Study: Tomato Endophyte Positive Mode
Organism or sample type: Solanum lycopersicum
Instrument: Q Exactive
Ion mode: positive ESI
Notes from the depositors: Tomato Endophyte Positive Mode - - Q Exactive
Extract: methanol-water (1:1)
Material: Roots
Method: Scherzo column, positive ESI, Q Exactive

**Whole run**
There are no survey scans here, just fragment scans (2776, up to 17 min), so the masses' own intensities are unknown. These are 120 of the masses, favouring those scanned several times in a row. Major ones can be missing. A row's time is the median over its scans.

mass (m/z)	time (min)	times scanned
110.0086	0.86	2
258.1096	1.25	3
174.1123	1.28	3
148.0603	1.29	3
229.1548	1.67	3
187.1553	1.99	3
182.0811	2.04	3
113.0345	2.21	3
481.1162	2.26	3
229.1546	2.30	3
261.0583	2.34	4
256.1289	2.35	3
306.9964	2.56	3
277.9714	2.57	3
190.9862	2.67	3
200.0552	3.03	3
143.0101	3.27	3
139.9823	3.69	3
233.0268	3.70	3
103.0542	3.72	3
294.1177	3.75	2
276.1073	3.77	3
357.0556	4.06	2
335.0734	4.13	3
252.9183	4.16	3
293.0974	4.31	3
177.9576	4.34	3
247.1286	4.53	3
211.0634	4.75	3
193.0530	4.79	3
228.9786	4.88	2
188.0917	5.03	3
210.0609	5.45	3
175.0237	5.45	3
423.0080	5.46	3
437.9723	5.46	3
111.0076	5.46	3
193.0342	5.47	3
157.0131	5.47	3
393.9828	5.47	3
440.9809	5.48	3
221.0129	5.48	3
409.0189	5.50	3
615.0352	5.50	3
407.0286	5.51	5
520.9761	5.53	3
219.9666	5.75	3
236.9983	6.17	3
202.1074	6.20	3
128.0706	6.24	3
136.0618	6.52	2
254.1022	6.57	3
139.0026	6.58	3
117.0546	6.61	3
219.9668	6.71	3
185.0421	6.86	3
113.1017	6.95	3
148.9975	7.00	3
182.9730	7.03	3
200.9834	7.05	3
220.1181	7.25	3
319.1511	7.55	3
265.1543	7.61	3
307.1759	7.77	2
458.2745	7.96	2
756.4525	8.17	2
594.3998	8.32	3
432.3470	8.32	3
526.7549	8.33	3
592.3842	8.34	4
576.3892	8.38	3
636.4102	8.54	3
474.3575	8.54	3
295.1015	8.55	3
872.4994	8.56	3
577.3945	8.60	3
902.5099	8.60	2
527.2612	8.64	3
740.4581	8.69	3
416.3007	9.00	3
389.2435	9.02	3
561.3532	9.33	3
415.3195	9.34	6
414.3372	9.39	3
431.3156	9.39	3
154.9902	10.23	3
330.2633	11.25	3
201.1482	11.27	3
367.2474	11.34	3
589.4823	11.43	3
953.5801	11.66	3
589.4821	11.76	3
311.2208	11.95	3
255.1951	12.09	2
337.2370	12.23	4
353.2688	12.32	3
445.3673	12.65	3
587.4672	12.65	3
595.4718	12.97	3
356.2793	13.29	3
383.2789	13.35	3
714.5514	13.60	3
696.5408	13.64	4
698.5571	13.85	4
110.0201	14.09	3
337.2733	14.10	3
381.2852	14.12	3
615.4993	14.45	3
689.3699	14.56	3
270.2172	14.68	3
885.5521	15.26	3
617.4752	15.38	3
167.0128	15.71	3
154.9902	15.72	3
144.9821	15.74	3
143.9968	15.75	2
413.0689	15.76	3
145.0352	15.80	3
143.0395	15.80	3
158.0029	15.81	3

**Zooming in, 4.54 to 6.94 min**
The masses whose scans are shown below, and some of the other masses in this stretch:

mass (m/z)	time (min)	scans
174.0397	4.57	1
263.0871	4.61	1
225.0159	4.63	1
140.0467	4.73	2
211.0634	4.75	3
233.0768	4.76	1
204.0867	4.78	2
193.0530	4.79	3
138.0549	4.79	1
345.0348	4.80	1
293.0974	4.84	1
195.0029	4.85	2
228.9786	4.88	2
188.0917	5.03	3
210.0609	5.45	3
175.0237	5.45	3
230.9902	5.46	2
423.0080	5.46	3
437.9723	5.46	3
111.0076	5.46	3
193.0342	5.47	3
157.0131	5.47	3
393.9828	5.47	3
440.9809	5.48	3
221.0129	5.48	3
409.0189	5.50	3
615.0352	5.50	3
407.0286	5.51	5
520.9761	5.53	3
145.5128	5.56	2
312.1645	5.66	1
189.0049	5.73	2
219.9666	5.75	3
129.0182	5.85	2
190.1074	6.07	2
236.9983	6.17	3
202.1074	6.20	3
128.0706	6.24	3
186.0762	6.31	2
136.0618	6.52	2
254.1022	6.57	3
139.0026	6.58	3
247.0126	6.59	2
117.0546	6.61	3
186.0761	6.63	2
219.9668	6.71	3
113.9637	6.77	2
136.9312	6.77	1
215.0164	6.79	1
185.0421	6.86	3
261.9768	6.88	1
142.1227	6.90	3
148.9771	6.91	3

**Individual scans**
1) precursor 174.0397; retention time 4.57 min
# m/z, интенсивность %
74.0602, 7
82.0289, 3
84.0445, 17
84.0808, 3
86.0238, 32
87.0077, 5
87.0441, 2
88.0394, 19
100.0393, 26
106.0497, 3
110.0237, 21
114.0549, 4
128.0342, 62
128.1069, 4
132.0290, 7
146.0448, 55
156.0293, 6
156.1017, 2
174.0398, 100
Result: The ion is C6H8NO5+.
Annotated peaks:
174.0398 = C6H8NO5+ (precursor)
156.0293 = C6H6NO4+ (loss of H2O)
146.0448 = C5H8NO4+ (loss of CO)
132.0290 = C4H6NO4+ (loss of C2H2O)
128.0342 = C5H6NO3+ (loss of CH2O2)
110.0237 = C5H4NO2+ (loss of CH2O2 + H2O)
100.0393 = C4H6NO2+ (loss of C2H2O3)
88.0394 = C3H6NO2+ (loss of C3H2O3)
87.0077 = C3H3O3+ (loss of C3H5NO2)
86.0238 = C3H4NO2+ (loss of C3H4O3)
84.0445 = C4H6NO+ (loss of C2H2O4)
82.0289 = C4H4NO+ (loss of C2H4O4)
74.0602 = C3H8NO+ (loss of C3O4)

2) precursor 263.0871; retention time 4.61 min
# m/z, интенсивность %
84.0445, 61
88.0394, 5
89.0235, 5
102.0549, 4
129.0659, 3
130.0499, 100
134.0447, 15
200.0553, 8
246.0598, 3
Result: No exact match. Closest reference: .gamma.-Glutamyl-L-glutamic Acid, NC(CCC(=O)NC(CCC(=O)O)C(=O)O)C(=O)O ([M+H]+ 277.1030), shifted by -14.0157 (-CH2). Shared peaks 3, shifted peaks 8. Ion C9H15N2O7+, neutral C9H14N2O7. Reads as one CH2 fewer (demethylated form or lower homolog). Treat the relationship as a lead only.
Annotated peaks:
246.0598 = C9H12NO7+ (loss of NH3)
200.0553 = C8H10NO5+ (loss of CH5NO2)
134.0447 = C4H8NO4+ (loss of C5H7NO3)
130.0499 = C5H8NO3+ (loss of C4H7NO4)
102.0549 = C4H8NO2+ (loss of C5H7NO5)
88.0394 = C3H6NO2+ (loss of C6H9NO5)
84.0445 = C4H6NO+ (loss of C5H9NO6)

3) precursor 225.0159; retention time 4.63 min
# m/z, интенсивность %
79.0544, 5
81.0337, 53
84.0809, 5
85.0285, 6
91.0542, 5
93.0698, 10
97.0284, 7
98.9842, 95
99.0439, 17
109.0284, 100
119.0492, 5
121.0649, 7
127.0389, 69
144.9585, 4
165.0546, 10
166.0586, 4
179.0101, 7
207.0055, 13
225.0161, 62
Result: The ion is C6H10O7P+.
Chance of each structure:
O=P1(O)OCC2OC(O)C(O)C(O)C2O1 as [M+H-H2O]+ 0.06
O=C1C=CC(C(O)COP(=O)(O)O)O1 as [M+H]+ 0.04
O=C1COP(=O)(O)OCC(O)C(O)C1O as [M+H-H2O]+ 0.04
something else 0.86
Annotated peaks:
225.0161 = C6H10O7P+ (precursor)
207.0055 = C6H8O6P+ (loss of H2O)
179.0101 = C5H8O5P+ (loss of CH2O2)
127.0389 = C6H7O3+ (loss of H3PO4)
109.0284 = C6H5O2+
99.0439 = C5H7O2+ (loss of CH3O5P)
98.9842 = H4O4P+ (loss of C6H6O3)
97.0284 = C5H5O2+ (loss of CH5O5P)
85.0285 = C4H5O2+ (loss of C2H5O5P)
81.0337 = C5H5O+ (loss of CH5O6P)
79.0544 = C6H7+ (loss of H3O7P)

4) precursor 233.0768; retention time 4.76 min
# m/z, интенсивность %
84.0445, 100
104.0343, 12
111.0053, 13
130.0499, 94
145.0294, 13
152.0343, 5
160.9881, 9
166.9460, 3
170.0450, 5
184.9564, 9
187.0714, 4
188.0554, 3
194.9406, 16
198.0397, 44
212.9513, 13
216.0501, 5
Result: Likely formula C8H12N2O6 ([M+H]+, ion C8H13N2O6+). Class: Carboxylic acids and derivatives.
Chance of each structure for C8H12N2O6 [M+H]+:
5-amino-2-[(2-carboxyacetyl)amino]-5-oxopentanoic acid, NC(=O)CCC(NC(=O)CC(=O)O)C(=O)O (in silico) 0.19
something else 0.81
Annotated peaks:
216.0501 = C8H10NO6+ (loss of NH3)
198.0397 = C8H8NO5+ (loss of H2O + NH3)
170.0450 = C7H8NO4+ (loss of CH5NO2)
152.0343 = C7H6NO3+
130.0499 = C5H8NO3+ (loss of C3H5NO3)
104.0343 = C3H6NO3+ (loss of C5H7NO3)
84.0445 = C4H6NO+ (loss of C4H7NO5)

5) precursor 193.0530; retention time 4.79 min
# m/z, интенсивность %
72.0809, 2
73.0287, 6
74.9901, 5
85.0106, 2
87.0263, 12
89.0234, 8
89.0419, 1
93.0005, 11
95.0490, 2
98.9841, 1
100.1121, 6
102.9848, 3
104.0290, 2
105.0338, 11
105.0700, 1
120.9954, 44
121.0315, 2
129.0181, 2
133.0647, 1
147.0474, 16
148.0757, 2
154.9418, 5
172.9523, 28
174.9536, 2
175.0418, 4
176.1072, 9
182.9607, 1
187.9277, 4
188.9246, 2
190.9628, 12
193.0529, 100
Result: The ion is C7H13O4S+. Another ion of the same compound would help confirm this.
Annotated peaks:
193.0529 = C7H13O4S+ (precursor)
175.0418 = C7H11O3S+ (loss of H2O)
147.0474 = C6H11O2S+ (loss of CH2O2)
121.0315 = C4H9O2S+ (loss of C3H4O2)
120.9954 = C3H5O3S+ (loss of C4H8O)
105.0338 = C7H5O+
102.9848 = C3H3O2S+ (loss of C4H10O2)
93.0005 = C2H5O2S+ (loss of C5H8O2)
89.0234 = C3H5O3+ (loss of C4H8OS)
87.0263 = C4H7S+ (loss of C3H6O4)
74.9901 = C2H3OS+ (loss of C5H10O3)
73.0287 = C3H5O2+ (loss of C4H8O2S)

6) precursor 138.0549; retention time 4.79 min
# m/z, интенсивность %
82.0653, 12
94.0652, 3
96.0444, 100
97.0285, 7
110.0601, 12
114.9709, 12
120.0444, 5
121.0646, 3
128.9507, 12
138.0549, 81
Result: The ion is C7H8NO2+. May be an in-source fragment.
Annotated peaks:
138.0549 = C7H8NO2+ (precursor)
120.0444 = C7H6NO+ (loss of H2O)
110.0601 = C6H8NO+ (loss of CO)
97.0285 = C5H5O2+ (loss of C2H3N)
96.0444 = C5H6NO+ (loss of C2H2O)
82.0653 = C5H8N+ (loss of C2O2)

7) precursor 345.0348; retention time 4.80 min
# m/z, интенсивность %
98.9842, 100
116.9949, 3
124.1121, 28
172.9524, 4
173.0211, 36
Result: Ion formula probably C6H19O12P2+. Another ion of the same compound would help confirm this.
Annotated peaks:
173.0211 = C3H10O6P+ (loss of C3H9O6P)
98.9842 = H4O4P+

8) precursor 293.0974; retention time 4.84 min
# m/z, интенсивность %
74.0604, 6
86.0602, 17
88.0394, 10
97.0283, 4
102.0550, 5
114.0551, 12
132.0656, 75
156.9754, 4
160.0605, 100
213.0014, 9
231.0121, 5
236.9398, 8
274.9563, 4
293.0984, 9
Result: Level 2: EDTA | C10H16N2O8 | [M+H]+ | C(C(=O)O)N(CCN(CC(=O)O)CC(=O)O)CC(=O)O. Class: Carboxylic acids and derivatives.
Annotated peaks:
293.0984 = C10H17N2O8+ (precursor)
160.0605 = C6H10NO4+ (loss of C4H7NO4)
132.0656 = C5H10NO3+ (loss of C5H7NO5)
114.0551 = C5H8NO2+ (loss of C5H9NO6)
102.0550 = C4H8NO2+ (loss of C6H9NO6)
88.0394 = C3H6NO2+
86.0602 = C4H8NO+
74.0604 = C3H8NO+

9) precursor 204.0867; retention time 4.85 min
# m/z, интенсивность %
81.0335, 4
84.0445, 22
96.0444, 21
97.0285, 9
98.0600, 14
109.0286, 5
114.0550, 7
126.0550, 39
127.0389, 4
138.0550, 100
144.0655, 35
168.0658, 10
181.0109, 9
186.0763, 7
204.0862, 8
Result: Neutral formula C8H15NO6 ([M+H-H2O]+); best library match N-acetylglucosamine, SMILES CC(=O)NC1C(O)OC(CO)C(O)C1O. The isomer N-Acetyl-D-Mannosamine (CC(O)=NC(C=O)C(O)C(O)C(O)CO) fits about as well. Compound class: Organic oxygen compounds / Organooxygen compounds.
Annotated peaks:
204.0862 = C8H14NO5+ (precursor)
186.0763 = C8H12NO4+ (loss of H2O)
168.0658 = C8H10NO3+ (loss of 2 H2O)
144.0655 = C6H10NO3+ (loss of C2H4O2)
138.0550 = C7H8NO2+
127.0389 = C6H7O3+ (loss of C2H7NO2)
126.0550 = C6H8NO2+ (loss of C2H6O3)
114.0550 = C5H8NO2+ (loss of C3H6O3)
109.0286 = C6H5O2+
98.0600 = C5H8NO+ (loss of C3H6O4)
97.0285 = C5H5O2+ (loss of C3H9NO3)
96.0444 = C5H6NO+ (loss of C3H8O4)
84.0445 = C4H6NO+ (loss of C4H8O4)
81.0335 = C5H5O+ (loss of C3H9NO4)

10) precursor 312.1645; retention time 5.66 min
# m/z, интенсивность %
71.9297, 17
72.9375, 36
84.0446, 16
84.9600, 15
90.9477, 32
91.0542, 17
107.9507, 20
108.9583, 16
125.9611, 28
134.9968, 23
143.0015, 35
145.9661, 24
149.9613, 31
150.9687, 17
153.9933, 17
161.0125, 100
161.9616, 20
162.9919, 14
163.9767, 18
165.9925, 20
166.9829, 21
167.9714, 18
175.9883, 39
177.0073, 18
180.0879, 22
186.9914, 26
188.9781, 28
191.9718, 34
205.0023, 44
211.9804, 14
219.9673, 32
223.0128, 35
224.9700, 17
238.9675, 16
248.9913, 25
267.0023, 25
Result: Small ions: 91.0542 C7H7+, 84.0446 C4H6NO+. Possible markers: 91.0542 (benzyl or tropylium), 84.0446 (glutamate or glutamine fragment).

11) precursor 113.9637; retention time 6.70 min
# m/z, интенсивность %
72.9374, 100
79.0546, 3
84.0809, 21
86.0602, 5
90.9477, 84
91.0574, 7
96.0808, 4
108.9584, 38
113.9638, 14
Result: Likely iron adduct ion: FeC2H4NO+.

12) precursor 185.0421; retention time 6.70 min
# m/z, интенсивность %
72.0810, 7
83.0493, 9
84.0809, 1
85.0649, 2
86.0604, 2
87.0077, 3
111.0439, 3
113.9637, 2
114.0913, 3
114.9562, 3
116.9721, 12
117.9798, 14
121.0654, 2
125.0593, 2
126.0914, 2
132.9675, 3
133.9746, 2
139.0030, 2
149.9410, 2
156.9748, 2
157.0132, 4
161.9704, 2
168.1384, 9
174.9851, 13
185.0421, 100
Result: Ion formula probably C6H10NaO5+. This scan alone may not settle the call.

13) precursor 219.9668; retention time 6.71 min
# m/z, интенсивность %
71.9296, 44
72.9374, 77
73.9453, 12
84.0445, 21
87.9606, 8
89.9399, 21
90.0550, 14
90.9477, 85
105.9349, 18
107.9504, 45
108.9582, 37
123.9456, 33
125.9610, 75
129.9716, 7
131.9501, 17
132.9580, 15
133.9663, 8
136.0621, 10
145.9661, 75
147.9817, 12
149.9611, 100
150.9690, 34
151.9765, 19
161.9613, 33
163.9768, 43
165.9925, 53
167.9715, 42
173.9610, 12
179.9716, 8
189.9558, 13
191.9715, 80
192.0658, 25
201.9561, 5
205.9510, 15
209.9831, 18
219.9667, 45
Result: Likely inorganic or metal-containing ion.

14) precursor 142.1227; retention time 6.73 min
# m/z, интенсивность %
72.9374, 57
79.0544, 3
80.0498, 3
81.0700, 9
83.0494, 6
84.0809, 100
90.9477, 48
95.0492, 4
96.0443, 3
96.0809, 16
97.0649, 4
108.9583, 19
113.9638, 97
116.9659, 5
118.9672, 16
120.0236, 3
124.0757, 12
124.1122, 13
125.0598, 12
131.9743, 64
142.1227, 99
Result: Likely formula C8H15NO ([M+H]+, ion C8H16NO+).

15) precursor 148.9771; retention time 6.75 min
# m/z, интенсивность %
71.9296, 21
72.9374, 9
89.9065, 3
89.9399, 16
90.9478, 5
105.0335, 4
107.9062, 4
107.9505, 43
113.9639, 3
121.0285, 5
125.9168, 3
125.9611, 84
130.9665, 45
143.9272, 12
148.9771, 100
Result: Likely iron adduct ion: FeC2H7NO3+.

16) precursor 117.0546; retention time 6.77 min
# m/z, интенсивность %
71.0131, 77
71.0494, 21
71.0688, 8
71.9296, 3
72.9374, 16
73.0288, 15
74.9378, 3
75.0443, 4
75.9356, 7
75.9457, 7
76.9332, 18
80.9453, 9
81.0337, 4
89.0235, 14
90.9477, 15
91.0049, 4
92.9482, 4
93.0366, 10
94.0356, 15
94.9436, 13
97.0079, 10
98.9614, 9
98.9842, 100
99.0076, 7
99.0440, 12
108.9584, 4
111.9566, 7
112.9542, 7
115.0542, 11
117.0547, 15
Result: Likely formula C5H8O3 ([M+H]+, ion C5H9O3+).

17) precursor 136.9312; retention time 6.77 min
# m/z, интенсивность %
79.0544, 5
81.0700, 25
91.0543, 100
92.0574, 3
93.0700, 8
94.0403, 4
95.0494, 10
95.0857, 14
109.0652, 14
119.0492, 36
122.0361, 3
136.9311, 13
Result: No annotation.

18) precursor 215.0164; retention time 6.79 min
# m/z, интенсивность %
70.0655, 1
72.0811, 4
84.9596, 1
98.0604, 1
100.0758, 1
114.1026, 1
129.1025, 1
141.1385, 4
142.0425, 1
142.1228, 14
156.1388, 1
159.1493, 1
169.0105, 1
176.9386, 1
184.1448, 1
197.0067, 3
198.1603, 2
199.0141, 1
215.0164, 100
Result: Ion formula probably C6H8NaO7+.

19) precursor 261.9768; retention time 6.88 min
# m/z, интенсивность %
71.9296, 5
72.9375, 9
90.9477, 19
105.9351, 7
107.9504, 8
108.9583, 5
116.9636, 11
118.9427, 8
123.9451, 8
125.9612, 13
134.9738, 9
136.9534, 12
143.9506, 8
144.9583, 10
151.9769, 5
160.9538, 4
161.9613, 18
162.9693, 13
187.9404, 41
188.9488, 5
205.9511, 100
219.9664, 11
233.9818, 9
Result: Likely inorganic or metal-containing ion.

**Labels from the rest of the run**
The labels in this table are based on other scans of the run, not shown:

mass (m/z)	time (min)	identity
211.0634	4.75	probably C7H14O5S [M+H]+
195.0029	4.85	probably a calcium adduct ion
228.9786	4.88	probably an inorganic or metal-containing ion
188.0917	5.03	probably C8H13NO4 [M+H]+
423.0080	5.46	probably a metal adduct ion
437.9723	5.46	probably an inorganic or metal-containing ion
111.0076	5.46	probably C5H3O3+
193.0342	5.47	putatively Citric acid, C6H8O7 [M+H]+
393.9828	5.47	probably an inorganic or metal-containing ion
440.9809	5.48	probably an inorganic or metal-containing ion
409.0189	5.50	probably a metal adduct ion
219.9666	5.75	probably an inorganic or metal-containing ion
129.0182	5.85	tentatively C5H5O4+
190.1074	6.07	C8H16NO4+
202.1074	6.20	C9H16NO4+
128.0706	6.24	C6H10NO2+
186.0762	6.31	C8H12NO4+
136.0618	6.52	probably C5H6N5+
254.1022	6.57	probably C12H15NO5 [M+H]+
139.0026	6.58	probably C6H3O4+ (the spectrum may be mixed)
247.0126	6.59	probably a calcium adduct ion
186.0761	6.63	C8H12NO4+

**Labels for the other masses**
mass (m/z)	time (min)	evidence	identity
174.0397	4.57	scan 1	C6H8NO5+
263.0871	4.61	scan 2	probably C9H14N2O7 [M+H]+
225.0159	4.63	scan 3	C6H10O7P+
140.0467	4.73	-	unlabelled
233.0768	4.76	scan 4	probably C8H12N2O6 [M+H]+
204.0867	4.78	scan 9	putatively N-acetylglucosamine or an isomer, C8H15NO6 [M+H-H2O]+
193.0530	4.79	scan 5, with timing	probably [M+H-H2O]+ of the molecule that gives 211.0634 (C7H14O5S)
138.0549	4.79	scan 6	C7H8NO2+
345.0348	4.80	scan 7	tentatively C6H19O12P2+
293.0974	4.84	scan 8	putatively EDTA, C10H16N2O8 [M+H]+, usually a lab contaminant
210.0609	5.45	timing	probably [M+NH4]+ of the molecule that gives 193.0342 (putatively Citric acid)
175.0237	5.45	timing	probably [M+H-H2O]+ of the molecule that gives 193.0342 (putatively Citric acid)
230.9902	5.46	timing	probably [M+K]+ of the molecule that gives 193.0342 (putatively Citric acid)
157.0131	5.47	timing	probably [M+H-2H2O]+ of the molecule that gives 193.0342 (putatively Citric acid)
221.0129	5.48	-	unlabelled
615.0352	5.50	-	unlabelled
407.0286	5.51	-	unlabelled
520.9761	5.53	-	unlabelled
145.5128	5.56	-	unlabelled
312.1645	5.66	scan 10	unlabelled
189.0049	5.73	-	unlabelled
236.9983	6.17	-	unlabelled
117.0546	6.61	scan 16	probably C5H8O3 [M+H]+
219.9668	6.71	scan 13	probably an inorganic or metal-containing ion
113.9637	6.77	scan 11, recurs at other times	probably an iron adduct ion (perhaps background, or a peak's tail)
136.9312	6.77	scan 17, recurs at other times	unlabelled (perhaps background, or a peak's tail)
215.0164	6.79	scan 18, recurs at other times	tentatively C6H8NaO7+ (perhaps background, or a peak's tail)
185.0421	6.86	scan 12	tentatively C6H10NaO5+
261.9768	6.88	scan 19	probably an inorganic or metal-containing ion
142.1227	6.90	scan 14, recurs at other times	probably C8H15NO [M+H]+ (perhaps background, or a peak's tail)
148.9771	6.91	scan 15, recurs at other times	probably an iron adduct ion (perhaps background, or a peak's tail)

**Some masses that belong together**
- At 4.75 min, 2 masses probably come from one molecule, C7H14O5S: 211.0634 [M+H]+ and 193.0530 [M+H-H2O]+.
- At 5.47 min, 5 masses probably come from one molecule, putatively Citric acid (C6H8O7): 193.0342 [M+H]+, 210.0609 [M+NH4]+, 230.9902 [M+K]+, 175.0237 [M+H-H2O]+ and 157.0131 [M+H-2H2O]+.